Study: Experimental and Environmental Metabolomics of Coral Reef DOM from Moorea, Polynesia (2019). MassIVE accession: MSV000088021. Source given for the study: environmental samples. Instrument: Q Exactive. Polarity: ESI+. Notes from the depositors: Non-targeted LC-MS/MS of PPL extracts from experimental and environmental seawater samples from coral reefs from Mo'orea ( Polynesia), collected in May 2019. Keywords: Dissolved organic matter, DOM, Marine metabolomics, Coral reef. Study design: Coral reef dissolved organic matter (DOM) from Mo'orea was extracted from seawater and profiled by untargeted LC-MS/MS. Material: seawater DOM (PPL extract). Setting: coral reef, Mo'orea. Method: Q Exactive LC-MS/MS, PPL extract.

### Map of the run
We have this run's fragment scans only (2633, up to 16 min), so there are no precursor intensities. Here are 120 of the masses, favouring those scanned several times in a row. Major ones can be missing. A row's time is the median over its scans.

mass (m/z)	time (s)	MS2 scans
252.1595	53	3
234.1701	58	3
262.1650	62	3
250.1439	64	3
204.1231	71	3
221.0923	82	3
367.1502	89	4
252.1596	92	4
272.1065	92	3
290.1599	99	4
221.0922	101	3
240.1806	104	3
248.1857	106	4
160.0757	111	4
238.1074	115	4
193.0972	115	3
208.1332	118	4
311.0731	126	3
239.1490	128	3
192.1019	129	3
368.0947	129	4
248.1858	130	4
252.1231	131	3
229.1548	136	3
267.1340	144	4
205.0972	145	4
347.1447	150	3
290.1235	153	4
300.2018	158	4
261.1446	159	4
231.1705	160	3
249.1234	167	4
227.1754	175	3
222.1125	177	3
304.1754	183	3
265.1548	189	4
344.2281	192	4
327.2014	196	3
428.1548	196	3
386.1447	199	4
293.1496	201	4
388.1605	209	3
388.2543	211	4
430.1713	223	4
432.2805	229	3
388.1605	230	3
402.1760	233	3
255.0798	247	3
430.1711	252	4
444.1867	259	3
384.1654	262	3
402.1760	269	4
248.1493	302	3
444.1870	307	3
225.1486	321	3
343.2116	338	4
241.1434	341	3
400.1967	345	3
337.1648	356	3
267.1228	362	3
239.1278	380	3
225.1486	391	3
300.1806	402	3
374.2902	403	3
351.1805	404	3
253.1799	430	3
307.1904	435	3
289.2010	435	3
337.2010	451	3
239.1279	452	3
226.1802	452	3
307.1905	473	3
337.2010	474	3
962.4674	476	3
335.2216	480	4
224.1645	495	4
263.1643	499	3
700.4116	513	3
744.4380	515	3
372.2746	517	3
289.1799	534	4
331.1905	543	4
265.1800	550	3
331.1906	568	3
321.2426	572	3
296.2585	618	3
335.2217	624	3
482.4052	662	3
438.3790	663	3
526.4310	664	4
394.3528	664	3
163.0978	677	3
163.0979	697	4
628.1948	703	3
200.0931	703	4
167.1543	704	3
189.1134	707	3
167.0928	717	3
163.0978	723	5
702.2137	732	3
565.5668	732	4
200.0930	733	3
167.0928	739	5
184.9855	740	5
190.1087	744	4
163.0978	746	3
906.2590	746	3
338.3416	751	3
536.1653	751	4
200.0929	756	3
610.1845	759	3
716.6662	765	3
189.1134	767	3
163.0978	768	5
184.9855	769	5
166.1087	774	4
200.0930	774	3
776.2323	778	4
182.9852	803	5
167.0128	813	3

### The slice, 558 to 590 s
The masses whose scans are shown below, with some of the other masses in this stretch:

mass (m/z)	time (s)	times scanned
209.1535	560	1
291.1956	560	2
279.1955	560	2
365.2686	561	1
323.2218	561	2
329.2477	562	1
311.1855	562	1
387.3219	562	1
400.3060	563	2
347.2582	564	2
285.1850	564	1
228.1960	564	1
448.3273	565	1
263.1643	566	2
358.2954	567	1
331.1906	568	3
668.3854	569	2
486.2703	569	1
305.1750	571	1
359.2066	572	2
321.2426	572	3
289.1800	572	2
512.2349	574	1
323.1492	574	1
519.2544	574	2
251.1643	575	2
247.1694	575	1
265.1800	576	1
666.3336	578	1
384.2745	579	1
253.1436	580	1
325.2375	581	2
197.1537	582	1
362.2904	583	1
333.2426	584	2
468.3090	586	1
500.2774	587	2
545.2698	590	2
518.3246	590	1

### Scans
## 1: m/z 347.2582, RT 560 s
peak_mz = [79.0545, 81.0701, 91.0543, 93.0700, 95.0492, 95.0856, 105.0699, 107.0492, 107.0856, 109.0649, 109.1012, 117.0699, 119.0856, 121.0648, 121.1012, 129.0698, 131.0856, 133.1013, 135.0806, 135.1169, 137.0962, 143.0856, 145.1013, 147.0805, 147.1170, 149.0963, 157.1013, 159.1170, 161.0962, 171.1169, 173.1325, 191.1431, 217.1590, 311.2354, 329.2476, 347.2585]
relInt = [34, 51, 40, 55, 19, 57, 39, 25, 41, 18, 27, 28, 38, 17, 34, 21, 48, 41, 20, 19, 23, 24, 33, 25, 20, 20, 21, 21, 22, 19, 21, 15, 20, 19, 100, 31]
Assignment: Assigned product ions: 329.2476 C22H33O2+, 95.0856 C7H11+, 93.0700 C7H9+. Composition C22H35O3+; not identified further.

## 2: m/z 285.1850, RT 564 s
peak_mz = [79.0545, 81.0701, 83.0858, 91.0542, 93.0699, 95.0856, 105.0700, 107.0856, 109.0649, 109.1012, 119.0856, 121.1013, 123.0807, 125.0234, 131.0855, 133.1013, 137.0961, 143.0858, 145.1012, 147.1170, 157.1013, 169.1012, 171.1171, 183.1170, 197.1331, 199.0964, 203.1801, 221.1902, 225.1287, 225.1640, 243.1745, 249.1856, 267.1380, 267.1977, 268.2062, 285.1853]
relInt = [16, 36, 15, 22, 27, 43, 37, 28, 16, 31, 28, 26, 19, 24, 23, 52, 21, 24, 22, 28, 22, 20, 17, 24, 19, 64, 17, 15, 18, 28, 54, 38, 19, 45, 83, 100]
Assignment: Fragments: 243.1745 C17H23O+, 133.1013 C10H13+, 109.1012 C8H13+, 105.0700 C8H9+, 95.0856 C7H11+, 81.0701 C6H9+. Composition C19H25O2+; not identified further.

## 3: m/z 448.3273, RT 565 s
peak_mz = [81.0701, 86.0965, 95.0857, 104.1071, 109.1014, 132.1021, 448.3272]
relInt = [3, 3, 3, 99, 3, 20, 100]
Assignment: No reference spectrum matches. Tentative formulas, best first: C23H46NO7+ 0.84. Low-mass fragments fit 132.1021 C6H14NO2+, 104.1071 C5H14NO+. Possible markers: 104.1071 (choline).

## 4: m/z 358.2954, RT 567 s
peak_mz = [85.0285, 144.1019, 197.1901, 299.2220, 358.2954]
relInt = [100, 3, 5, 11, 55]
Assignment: Fragments: 299.2220 C17H31O4+, 197.1901 C13H25O+, 85.0285 C4H5O2+. Fragments are those of a acylcarnitine. Mass fits CAR 13:0, C20H39NO4, as [M+H]+.

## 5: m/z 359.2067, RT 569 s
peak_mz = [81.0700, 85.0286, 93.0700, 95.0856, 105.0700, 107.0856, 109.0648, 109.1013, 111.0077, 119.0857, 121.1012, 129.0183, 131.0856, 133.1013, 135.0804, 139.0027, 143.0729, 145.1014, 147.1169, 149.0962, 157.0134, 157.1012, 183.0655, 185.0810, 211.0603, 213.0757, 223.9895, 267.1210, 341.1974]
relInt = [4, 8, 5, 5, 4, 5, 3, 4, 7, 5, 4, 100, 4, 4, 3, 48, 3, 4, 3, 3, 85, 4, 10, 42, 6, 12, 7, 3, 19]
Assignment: Fragments: 213.0757 C10H13O5+, 185.0810 C9H13O4+, 183.0655 C9H11O4+, 157.0134 C6H5O5+, 129.0183 C5H5O4+, 85.0286 C4H5O2+. Ion C18H31O7+, likely [M+H]+ of C18H30O7; structure open. Class: Carboxylic acids and derivatives.

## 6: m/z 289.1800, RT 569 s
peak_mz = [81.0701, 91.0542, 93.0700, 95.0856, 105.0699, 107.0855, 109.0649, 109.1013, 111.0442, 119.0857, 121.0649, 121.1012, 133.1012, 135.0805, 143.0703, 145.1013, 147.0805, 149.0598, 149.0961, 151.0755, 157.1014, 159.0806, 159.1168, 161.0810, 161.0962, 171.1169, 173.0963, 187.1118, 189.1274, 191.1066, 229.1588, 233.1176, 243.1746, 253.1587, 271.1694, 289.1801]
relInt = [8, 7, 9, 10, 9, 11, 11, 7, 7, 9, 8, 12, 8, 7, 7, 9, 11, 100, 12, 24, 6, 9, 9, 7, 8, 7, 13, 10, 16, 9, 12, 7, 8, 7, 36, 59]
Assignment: Peaks explained: 271.1694 C18H23O2+, 149.0598 C9H9O2+. Composition C18H25O3+; not identified further.

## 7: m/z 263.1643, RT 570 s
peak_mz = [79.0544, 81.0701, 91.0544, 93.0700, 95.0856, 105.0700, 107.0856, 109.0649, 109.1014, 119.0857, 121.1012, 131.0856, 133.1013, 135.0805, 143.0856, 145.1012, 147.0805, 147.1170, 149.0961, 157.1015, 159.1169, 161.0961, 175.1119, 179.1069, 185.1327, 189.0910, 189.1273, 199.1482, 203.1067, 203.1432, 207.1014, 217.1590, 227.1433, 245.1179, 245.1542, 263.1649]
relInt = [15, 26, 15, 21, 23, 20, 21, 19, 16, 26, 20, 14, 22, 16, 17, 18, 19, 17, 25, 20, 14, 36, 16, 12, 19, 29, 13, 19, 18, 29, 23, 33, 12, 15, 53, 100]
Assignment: Composition C16H23O3+; not identified further.

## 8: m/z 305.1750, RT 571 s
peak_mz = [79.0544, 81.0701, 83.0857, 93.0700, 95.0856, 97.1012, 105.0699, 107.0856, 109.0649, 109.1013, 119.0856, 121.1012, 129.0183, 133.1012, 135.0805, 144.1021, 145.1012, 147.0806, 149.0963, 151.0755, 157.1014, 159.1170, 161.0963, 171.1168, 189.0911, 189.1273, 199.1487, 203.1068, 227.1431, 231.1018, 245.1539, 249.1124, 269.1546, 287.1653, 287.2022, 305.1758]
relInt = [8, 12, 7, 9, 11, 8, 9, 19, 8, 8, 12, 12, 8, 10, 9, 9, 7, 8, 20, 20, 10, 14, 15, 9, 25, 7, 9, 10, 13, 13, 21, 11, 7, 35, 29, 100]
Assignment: Assigned ions: 287.1653 C18H23O3+, 245.1539 C16H21O2+, 189.0911 C12H13O2+, 151.0755 C9H11O2+, 149.0963 C10H13O+, 107.0856 C8H11+. Composition C18H25O4+; not identified further.

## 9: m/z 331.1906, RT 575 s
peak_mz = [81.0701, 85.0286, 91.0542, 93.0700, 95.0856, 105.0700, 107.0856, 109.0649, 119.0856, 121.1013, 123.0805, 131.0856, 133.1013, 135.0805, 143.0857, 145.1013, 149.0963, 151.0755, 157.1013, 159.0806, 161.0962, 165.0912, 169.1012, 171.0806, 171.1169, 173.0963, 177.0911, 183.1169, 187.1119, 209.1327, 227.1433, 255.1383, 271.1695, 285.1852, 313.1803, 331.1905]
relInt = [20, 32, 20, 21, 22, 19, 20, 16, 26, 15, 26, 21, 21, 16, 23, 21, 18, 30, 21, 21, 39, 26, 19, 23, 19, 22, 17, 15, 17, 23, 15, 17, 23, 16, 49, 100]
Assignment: Peaks explained: 313.1803 C20H25O3+, 161.0962 C11H13O+, 151.0755 C9H11O2+, 85.0286 C4H5O2+. Composition C20H27O4+; not identified further.

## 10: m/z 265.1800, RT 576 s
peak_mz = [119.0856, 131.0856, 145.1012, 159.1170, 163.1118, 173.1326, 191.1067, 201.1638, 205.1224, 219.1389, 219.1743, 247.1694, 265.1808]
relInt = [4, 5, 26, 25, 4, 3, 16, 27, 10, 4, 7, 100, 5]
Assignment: Assigned ions: 247.1694 C16H23O2+, 205.1224 C13H17O2+, 201.1638 C15H21+, 191.1067 C12H15O2+, 159.1170 C12H15+, 145.1012 C11H13+. Composition C16H25O3+; not identified further.

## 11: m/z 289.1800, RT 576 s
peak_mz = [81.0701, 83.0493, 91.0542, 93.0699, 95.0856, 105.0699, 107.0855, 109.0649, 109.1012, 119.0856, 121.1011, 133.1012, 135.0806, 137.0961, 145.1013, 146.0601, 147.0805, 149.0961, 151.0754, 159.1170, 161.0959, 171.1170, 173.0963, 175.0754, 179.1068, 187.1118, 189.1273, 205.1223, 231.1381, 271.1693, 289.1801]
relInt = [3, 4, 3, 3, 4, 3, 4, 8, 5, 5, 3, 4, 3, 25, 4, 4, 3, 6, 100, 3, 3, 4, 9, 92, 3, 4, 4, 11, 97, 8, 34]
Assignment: Assigned ions: 231.1381 C15H19O2+, 175.0754 C11H11O2+, 151.0754 C9H11O2+. Composition C18H25O3+; not identified further. May be an in-source fragment.

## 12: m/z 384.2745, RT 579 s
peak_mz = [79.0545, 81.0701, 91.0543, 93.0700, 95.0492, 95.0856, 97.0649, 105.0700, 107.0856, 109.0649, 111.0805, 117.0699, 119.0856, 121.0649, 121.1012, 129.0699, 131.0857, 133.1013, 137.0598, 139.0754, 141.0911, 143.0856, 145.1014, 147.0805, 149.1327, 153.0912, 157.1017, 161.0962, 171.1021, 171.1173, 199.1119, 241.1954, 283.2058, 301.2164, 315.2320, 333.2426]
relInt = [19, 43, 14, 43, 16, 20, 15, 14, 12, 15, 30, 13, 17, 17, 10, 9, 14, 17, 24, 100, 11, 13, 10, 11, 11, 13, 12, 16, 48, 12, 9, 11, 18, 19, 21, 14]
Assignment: Composition C21H38NO5+; not identified further.

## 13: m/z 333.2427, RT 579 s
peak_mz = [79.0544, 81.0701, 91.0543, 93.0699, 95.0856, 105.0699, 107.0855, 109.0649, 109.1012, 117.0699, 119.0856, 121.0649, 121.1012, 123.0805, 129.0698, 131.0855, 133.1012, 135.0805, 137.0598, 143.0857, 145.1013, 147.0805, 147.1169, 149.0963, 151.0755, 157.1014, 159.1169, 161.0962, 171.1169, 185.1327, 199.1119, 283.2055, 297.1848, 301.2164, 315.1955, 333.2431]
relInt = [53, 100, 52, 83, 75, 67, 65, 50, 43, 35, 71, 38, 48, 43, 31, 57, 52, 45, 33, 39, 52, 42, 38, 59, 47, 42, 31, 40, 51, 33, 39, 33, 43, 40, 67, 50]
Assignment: Composition C21H33O3+; not identified further.

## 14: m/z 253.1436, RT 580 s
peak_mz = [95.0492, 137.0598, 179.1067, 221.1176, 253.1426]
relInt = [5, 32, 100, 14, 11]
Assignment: Fragments: 179.1067 C11H15O2+, 137.0598 C8H9O2+. Ion C14H21O4+, likely [M+H]+ of C14H20O4; structure open.

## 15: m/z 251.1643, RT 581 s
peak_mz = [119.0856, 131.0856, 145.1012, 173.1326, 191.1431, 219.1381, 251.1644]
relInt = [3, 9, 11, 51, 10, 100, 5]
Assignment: Fragments: 219.1381 C14H19O2+, 191.1431 C13H19O+, 173.1326 C13H17+, 145.1012 C11H13+. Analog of Methyl jasmonate (CCC=CCC1C(=O)CCC1CC(=O)OC); mass difference +26.0157, +C2H2. Ion C15H23O3+, neutral C15H22O3. The scaffold is a hypothesis.

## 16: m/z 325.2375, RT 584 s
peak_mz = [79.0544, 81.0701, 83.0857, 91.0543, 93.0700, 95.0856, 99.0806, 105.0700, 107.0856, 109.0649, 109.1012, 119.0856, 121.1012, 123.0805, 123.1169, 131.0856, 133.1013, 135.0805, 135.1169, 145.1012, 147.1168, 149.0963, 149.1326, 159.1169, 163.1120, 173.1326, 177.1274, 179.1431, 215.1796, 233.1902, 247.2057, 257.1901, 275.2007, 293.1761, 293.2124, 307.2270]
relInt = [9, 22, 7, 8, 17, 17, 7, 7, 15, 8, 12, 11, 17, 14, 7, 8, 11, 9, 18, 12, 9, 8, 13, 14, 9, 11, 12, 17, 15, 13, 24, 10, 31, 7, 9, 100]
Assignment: Assigned ions: 307.2270 C19H31O3+, 275.2007 C18H27O2+, 247.2057 C17H27O+, 81.0701 C6H9+. Ion C19H33O4+, likely [M+H]+ of C19H32O4; structure open.

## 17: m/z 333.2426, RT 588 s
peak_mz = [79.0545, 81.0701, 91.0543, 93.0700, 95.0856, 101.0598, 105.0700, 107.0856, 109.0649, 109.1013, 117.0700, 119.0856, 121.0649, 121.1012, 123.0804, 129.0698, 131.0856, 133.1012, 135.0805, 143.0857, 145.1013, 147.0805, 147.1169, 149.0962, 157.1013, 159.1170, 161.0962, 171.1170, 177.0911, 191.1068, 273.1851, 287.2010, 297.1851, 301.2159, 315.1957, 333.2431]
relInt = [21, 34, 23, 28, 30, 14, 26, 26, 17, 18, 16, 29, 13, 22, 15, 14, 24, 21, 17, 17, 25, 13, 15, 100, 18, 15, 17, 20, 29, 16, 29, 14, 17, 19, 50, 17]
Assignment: Assigned ions: 149.0962 C10H13O+, 95.0856 C7H11+, 81.0701 C6H9+. Tentatively the lipid FA 20:5;O methyl ester (C21H32O3, [M+H]+).

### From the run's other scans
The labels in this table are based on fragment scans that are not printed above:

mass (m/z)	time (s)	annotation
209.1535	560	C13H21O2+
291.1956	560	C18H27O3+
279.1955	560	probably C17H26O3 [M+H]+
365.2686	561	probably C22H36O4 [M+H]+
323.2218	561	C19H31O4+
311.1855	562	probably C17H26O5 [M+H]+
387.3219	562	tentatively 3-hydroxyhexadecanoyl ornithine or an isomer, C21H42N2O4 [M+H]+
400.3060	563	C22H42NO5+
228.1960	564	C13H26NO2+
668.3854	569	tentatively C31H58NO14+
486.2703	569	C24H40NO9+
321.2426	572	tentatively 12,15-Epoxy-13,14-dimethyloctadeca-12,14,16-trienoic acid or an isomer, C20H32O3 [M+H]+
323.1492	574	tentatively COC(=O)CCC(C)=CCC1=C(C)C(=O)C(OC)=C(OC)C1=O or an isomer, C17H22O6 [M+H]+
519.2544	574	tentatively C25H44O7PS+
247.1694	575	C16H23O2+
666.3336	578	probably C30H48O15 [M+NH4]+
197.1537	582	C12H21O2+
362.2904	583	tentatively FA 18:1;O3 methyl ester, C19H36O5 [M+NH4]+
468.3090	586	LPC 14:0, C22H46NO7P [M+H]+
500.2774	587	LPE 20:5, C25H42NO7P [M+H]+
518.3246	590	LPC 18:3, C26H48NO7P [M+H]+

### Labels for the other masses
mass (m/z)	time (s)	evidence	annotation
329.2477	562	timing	probably [M+H-2H2O]+ of the molecule that gives 365.2686 (C22H36O4)
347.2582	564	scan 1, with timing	probably [M+H-H2O]+ of the molecule that gives 365.2686 (C22H36O4)
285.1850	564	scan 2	C19H25O2+
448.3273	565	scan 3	unknown
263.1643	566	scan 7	C16H23O3+
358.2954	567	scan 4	CAR 13:0, C20H39NO4 [M+H]+
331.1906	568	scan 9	C20H27O4+
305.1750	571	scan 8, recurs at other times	C18H25O4+ (perhaps background, or a peak's tail)
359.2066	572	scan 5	probably C18H30O7 [M+H]+
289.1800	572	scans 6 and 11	C18H25O3+
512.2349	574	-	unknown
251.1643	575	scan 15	C15H23O3+
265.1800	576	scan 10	C16H25O3+
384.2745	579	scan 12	C21H38NO5+
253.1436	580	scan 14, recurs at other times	probably C14H20O4 [M+H]+ (perhaps background, or a peak's tail)
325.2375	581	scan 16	probably C19H32O4 [M+H]+
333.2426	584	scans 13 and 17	tentatively FA 20:5;O methyl ester, C21H32O3 [M+H]+
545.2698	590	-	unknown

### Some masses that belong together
- At 561 s, 3 masses probably come from one molecule, C22H36O4: 365.2686 [M+H]+, 347.2582 [M+H-H2O]+ and 329.2477 [M+H-2H2O]+.